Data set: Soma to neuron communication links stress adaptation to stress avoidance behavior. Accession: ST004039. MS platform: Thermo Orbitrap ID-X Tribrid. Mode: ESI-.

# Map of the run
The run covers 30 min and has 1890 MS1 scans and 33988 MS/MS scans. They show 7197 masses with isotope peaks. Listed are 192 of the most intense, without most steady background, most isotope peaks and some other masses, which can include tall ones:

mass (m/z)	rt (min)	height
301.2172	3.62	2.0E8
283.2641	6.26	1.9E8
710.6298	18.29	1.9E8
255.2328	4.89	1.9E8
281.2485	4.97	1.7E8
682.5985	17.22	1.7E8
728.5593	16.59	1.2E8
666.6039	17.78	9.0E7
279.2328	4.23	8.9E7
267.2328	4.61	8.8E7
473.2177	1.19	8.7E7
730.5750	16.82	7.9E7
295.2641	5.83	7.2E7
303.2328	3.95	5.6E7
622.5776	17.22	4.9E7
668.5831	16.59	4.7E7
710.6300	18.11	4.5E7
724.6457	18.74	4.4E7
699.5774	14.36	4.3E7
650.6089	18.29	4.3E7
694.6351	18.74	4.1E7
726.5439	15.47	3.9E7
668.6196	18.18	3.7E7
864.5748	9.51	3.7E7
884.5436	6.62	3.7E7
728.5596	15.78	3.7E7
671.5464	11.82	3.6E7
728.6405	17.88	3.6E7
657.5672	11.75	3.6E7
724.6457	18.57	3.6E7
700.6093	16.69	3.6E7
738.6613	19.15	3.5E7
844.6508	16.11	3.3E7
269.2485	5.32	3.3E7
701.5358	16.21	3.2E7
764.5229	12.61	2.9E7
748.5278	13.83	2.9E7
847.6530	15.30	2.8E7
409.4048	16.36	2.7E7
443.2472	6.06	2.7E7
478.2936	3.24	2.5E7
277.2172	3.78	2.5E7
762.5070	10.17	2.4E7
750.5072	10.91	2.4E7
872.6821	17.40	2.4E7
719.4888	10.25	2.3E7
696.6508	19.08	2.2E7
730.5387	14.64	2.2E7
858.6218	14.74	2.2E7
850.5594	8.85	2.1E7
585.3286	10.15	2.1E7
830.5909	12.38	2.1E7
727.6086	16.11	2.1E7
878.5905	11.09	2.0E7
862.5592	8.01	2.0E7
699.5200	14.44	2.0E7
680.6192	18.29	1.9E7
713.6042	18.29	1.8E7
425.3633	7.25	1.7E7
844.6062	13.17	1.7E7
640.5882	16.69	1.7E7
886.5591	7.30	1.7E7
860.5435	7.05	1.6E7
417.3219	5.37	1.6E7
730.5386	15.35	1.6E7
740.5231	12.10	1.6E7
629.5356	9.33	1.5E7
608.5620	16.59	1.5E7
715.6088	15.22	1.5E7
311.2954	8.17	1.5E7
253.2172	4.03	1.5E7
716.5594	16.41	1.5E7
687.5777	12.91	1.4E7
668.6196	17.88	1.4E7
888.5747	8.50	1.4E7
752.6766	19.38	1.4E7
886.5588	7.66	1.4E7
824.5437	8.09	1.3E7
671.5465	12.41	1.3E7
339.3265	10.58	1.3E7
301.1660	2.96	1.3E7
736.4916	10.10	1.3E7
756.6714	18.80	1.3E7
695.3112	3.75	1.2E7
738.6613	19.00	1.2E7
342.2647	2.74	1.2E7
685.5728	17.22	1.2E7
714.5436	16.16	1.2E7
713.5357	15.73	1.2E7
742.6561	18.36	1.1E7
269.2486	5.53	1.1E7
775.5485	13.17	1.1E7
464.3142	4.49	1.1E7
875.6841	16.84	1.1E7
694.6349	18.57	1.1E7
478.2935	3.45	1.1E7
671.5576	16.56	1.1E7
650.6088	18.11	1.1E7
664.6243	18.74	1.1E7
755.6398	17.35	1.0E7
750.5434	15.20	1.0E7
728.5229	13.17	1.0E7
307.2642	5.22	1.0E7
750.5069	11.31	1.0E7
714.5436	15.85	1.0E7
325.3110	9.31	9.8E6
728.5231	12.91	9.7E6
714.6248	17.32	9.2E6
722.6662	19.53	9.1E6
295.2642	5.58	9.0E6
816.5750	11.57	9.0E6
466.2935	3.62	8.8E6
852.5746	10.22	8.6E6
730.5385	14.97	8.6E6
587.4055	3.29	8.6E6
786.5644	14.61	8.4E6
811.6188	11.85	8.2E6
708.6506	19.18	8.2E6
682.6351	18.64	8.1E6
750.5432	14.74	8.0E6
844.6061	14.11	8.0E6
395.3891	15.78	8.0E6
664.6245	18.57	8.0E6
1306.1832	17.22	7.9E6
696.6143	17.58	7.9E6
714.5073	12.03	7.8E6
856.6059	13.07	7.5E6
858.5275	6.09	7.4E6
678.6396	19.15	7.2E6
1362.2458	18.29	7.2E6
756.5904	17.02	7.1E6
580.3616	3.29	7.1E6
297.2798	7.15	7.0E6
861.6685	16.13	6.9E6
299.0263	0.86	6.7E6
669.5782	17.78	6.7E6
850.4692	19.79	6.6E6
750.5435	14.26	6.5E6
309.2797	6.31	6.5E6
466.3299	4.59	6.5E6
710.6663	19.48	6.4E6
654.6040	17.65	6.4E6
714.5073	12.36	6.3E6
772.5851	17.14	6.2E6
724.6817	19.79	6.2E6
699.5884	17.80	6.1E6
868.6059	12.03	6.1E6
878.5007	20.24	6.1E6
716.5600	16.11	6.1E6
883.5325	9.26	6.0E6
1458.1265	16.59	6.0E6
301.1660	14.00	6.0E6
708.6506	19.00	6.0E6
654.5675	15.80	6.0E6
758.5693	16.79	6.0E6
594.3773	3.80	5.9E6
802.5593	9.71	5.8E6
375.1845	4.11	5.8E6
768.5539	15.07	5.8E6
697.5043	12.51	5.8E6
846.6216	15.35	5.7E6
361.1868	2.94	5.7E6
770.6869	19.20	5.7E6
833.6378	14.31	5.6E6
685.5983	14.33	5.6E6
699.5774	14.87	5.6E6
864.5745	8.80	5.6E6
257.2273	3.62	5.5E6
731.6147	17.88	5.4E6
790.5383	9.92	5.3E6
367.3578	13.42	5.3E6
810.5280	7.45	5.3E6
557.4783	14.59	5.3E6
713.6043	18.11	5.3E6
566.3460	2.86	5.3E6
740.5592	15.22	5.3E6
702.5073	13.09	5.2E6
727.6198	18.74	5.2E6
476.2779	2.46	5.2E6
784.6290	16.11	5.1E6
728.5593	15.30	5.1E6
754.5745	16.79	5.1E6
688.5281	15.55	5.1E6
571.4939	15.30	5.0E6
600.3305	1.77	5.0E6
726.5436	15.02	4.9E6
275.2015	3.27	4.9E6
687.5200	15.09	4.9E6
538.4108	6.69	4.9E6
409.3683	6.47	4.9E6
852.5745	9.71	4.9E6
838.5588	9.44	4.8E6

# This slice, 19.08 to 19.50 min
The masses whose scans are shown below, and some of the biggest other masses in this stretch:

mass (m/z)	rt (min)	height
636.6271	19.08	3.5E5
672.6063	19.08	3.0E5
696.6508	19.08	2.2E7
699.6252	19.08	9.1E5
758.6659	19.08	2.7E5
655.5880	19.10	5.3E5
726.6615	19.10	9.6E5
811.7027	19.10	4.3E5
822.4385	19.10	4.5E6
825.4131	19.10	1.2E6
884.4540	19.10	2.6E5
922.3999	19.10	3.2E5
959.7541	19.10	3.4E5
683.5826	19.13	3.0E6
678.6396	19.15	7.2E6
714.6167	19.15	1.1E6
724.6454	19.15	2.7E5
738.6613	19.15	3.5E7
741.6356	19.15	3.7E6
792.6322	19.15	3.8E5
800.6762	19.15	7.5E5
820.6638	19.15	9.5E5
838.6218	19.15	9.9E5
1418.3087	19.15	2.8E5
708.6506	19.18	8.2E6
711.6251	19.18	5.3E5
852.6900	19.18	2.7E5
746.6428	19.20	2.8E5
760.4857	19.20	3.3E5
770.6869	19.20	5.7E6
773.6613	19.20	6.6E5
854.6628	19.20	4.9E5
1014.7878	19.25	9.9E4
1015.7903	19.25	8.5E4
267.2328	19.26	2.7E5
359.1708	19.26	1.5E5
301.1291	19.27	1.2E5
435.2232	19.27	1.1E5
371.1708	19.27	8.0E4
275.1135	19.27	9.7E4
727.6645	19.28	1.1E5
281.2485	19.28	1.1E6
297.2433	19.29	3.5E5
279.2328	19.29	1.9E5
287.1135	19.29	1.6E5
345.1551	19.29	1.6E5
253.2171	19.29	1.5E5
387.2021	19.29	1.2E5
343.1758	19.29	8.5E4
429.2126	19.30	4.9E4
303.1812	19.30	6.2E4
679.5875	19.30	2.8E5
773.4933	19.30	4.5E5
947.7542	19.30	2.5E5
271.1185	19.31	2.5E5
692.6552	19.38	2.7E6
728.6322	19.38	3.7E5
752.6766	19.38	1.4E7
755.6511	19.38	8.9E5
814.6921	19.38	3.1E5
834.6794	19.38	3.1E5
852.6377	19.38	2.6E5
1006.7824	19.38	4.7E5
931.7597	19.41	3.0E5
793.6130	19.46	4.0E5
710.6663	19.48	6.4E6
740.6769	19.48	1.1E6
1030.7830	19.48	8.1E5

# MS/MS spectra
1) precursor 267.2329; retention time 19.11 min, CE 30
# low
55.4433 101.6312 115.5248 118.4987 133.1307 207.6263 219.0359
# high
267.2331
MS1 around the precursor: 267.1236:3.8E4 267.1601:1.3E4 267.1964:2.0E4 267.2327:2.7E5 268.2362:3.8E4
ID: Tentative composition C17H31O2-. Possibly formed in the source.

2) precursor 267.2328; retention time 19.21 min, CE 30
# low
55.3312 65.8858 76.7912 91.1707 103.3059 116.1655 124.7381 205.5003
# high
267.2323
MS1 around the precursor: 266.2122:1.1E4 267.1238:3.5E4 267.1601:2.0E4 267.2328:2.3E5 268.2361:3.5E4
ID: The ion is C17H31O2-. Possibly formed in the source.

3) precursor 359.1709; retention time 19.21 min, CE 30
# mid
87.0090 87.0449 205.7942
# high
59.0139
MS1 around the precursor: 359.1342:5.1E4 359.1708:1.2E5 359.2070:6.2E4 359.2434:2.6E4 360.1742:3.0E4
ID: The ion is C17H27O8-.
Fragment ions: 59.0139 C2H3O2-; 87.0090 C3H3O3-; 87.0449 C4H7O2-

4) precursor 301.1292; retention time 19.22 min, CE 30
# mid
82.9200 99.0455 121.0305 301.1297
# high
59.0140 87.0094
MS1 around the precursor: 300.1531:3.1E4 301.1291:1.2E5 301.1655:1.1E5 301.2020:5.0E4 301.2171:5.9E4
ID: Tentative composition C14H21O7-. The spectrum may be mixed.
Fragment ions: 59.0140 C2H3O2-; 87.0094 C3H3O3-; 99.0455 C5H7O2-; 301.1297 C14H21O7- (precursor)

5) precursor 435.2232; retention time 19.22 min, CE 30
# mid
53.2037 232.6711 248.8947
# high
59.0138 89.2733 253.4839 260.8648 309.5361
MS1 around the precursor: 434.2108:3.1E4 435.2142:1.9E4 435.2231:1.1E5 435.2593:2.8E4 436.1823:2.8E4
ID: Tentative composition C20H35O10-. Much of the strong signal is not assigned to this ion.

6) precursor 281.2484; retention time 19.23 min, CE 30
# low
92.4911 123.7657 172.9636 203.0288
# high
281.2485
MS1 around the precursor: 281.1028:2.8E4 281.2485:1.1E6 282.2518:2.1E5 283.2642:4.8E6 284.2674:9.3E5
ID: Tentative composition C18H33O2-. This scan alone may not settle the call.

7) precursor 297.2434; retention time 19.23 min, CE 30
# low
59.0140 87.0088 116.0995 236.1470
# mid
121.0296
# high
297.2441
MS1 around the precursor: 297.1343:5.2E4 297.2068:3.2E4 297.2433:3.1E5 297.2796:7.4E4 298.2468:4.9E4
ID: The ion is C18H33O3-.

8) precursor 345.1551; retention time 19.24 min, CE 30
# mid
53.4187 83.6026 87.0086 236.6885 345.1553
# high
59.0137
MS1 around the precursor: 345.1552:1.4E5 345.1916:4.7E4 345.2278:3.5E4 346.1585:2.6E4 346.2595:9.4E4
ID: The ion is C16H25O8-. This scan alone may not settle the call.
Fragment ions: 59.0137 C2H3O2-; 87.0086 C3H3O3-; 345.1553 C16H25O8- (precursor)

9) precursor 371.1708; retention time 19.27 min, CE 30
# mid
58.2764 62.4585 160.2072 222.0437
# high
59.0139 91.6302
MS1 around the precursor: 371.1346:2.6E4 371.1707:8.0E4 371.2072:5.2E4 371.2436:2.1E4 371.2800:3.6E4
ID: The ion is C18H27O8-. This scan alone may not settle the call. Much of the strong signal is not assigned to this ion. The spectrum may be mixed.

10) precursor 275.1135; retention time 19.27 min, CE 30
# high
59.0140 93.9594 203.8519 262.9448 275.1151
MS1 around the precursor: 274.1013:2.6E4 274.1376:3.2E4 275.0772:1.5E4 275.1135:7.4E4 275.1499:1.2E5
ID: The ion is C12H19O7-. This scan alone may not settle the call. The spectrum may be mixed.

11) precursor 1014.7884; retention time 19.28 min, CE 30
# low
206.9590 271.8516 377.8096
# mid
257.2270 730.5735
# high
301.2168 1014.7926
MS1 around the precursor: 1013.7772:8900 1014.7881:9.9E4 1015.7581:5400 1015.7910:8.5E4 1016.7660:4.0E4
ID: C61H109NO8P-; most likely C61H110NO8P as [M-H]-. No structure assigned. Class: Glycerophospholipids.
Fragment ions: 257.2270 C19H29-; 301.2168 C20H29O2-; 730.5735 C41H81NO7P-; 1014.7926 C61H109NO8P- (precursor)

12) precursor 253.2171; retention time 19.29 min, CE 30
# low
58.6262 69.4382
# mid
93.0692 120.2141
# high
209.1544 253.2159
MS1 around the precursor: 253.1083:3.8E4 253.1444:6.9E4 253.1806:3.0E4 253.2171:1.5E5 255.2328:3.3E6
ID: C16H29O2-; most likely C16H30O2 as [M-H]-. No structure assigned. This scan alone may not settle the call.
Fragment ions: 209.1544 C13H21O2-; 253.2159 C16H29O2- (precursor)

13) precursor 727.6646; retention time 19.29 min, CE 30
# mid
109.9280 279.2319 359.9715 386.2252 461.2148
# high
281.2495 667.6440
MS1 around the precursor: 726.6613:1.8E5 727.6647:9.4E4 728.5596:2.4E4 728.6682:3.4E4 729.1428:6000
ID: Tentative composition C44H88NO6-. The selected precursor is its M+1 isotope peak.

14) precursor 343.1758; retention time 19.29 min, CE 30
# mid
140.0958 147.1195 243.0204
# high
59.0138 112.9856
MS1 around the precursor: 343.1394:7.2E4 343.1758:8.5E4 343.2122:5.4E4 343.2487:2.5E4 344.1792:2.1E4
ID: Tentative composition C17H27O7-. The spectrum may be mixed.

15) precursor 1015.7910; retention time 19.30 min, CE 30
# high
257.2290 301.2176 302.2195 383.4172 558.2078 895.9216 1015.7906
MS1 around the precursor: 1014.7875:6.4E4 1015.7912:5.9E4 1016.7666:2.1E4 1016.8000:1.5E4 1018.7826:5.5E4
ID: The ion is C61H109NO8P-. The selected precursor is its M+1 isotope peak.

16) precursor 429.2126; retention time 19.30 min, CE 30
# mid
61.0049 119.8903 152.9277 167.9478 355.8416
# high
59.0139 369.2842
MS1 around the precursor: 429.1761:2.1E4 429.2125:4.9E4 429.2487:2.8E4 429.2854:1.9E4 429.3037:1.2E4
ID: Tentative composition C21H33O9-. Another ion of the same compound would help confirm this. Much of the strong signal is not assigned to this ion. The spectrum may be mixed.

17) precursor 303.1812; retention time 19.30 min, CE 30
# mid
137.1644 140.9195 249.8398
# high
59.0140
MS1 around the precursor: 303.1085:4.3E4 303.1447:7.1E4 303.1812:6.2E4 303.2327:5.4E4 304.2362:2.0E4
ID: Tentative composition C15H27O6-. The spectrum may be mixed.
Fragment ions: 59.0140 C2H3O2-

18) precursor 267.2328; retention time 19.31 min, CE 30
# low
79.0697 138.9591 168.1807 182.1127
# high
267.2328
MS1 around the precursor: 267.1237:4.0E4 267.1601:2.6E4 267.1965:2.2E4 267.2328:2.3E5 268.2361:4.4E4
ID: Tentative composition C17H31O2-. Another ion of the same compound would help confirm this.

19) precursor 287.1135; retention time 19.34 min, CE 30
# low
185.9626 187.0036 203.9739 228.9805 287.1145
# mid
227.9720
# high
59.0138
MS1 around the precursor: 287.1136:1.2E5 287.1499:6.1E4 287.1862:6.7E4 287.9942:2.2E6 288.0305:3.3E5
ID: Tentative composition C13H19O7-. The spectrum may be mixed.
Fragment ions: 59.0138 C2H3O2-; 287.1145 C13H19O7- (precursor)

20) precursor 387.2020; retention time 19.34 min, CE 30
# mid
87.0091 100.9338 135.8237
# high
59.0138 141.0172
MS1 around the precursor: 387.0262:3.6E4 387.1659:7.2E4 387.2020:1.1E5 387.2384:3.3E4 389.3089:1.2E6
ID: Tentative composition C19H31O8-. Another ion of the same compound would help confirm this. Much of the strong signal is not assigned to this ion. The spectrum may be mixed.

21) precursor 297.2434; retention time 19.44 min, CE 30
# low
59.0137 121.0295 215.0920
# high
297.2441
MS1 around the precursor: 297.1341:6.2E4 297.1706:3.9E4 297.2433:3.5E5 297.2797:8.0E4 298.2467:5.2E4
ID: Tentative composition C18H33O3-.

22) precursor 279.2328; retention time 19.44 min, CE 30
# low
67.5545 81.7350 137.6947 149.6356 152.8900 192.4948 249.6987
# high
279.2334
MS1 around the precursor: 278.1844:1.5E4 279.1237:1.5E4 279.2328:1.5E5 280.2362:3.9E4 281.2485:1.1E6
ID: Tentative composition C18H31O2-. Another ion of the same compound would help confirm this.

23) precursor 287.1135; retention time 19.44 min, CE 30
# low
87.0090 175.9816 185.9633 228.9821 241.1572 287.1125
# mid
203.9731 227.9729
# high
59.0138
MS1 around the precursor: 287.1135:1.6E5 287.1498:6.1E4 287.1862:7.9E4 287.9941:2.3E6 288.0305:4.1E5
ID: Tentative composition C13H19O7-. The spectrum may be mixed.
Fragment ions: 59.0138 C2H3O2-; 287.1125 C13H19O7- (precursor)

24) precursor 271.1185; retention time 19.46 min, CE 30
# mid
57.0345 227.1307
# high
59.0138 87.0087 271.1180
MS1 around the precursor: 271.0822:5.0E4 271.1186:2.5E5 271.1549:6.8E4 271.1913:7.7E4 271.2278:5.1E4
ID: Tentative composition C13H19O6-. The spectrum may be mixed.
Fragment ions: 57.0345 C3H5O-; 59.0138 C2H3O2-; 87.0087 C3H3O3-; 271.1180 C13H19O6- (precursor)

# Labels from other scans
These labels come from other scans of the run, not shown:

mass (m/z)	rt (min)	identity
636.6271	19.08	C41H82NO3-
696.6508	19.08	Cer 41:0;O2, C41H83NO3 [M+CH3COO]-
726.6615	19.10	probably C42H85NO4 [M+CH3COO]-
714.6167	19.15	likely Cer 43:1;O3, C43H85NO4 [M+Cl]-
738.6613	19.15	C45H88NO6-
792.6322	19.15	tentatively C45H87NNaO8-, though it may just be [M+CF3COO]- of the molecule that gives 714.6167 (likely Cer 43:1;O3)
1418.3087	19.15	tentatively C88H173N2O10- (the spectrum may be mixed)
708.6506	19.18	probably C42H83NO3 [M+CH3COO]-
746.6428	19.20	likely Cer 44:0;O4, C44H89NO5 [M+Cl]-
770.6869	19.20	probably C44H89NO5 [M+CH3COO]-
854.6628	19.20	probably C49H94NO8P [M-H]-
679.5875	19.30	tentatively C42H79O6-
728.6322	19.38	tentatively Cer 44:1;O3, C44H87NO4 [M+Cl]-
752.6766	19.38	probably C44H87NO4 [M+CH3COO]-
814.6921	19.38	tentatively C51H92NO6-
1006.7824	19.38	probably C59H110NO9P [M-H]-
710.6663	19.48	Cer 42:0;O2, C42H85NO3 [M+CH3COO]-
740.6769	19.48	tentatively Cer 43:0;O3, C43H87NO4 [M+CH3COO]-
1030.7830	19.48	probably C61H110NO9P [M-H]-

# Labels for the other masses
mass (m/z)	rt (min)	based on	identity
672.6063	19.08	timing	probably [M+Cl]- of the molecule that gives 696.6508 (Cer 41:0;O2)
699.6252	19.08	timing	probably [M+NO3]- of the molecule that gives 696.6508 (Cer 41:0;O2)
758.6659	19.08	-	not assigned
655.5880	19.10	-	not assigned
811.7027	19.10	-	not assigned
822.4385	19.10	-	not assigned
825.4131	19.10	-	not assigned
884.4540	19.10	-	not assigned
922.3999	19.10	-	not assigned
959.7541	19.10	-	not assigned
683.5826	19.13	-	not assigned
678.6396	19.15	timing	probably [M-H]- of the molecule that gives 714.6167 (likely Cer 43:1;O3)
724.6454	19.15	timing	probably [M+HCOO]- of the molecule that gives 714.6167 (likely Cer 43:1;O3)
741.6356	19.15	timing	probably [M+NO3]- of the molecule that gives 714.6167 (likely Cer 43:1;O3)
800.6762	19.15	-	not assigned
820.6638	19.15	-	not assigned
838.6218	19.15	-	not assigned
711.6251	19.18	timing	probably [M+NO3]- of the molecule that gives 708.6506 (C42H83NO3)
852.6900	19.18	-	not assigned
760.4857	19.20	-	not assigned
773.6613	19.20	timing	probably [M+NO3]- of the molecule that gives 746.6428 (likely Cer 44:0;O4)
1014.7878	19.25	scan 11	probably C61H110NO8P [M-H]-
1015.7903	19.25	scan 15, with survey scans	probably an isotope peak of 1014.7878
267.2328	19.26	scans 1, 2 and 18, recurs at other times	tentatively C17H31O2- (perhaps background, or a peak's tail)
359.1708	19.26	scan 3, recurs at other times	C17H27O8- (perhaps background, or a peak's tail)
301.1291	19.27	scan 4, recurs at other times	tentatively C14H21O7- (the spectrum may be mixed) (perhaps background, or a peak's tail)
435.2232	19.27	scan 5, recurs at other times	tentatively C20H35O10- (the spectrum may be mixed) (perhaps background, or a peak's tail)
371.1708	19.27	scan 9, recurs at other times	probably C18H27O8- (the spectrum may be mixed) (perhaps background, or a peak's tail)
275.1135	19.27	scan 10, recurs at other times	probably C12H19O7- (the spectrum may be mixed) (perhaps background, or a peak's tail)
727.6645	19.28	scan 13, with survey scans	probably an isotope peak of 726.6614
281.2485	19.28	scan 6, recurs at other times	tentatively C18H33O2- (perhaps background, or a peak's tail)
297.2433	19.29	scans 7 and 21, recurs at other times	probably C18H33O3- (perhaps background, or a peak's tail)
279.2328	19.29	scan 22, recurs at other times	tentatively C18H31O2- (perhaps background, or a peak's tail)
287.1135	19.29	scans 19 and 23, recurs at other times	tentatively C13H19O7- (the spectrum may be mixed) (perhaps background, or a peak's tail)
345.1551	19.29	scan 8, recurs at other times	probably C16H25O8- (perhaps background, or a peak's tail)
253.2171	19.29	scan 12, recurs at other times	probably C16H30O2 [M-H]- (perhaps background, or a peak's tail)
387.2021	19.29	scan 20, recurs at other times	tentatively C19H31O8- (the spectrum may be mixed) (perhaps background, or a peak's tail)
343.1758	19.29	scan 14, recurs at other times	tentatively C17H27O7- (the spectrum may be mixed) (perhaps background, or a peak's tail)
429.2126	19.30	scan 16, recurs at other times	tentatively C21H33O9- (the spectrum may be mixed) (perhaps background, or a peak's tail)
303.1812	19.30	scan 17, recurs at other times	tentatively C15H27O6- (the spectrum may be mixed) (perhaps background, or a peak's tail)
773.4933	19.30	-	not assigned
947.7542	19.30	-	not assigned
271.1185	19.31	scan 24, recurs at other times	tentatively C13H19O6- (the spectrum may be mixed) (perhaps background, or a peak's tail)
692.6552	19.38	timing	probably [M-H]- of the molecule that gives 728.6322 (tentatively Cer 44:1;O3)
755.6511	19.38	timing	probably [M+NO3]- of the molecule that gives 728.6322 (tentatively Cer 44:1;O3)
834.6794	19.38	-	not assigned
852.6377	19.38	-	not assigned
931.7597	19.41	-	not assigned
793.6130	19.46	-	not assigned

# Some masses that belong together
- At 19.08 min, 3 masses probably come from one molecule, Cer 41:0;O2 (C41H83NO3): 696.6508 [M+CH3COO]-, 672.6063 [M+Cl]- and 699.6252 [M+NO3]-.
- At 19.15 min, 4 masses probably come from one molecule, likely Cer 43:1;O3 (C43H85NO4): 714.6167 [M+Cl]-, 678.6396 [M-H]-, 724.6454 [M+HCOO]- and 741.6356 [M+NO3]-.
- At 19.18 min, 2 masses probably come from one molecule, C42H83NO3: 708.6506 [M+CH3COO]- and 711.6251 [M+NO3]-.
- At 19.20 min, 2 masses probably come from one molecule, likely Cer 44:0;O4 (C44H89NO5): 746.6428 [M+Cl]- and 773.6613 [M+NO3]-.
- At 19.38 min, 3 masses probably come from one molecule, tentatively Cer 44:1;O3 (C44H87NO4): 728.6322 [M+Cl]-, 692.6552 [M-H]- and 755.6511 [M+NO3]-.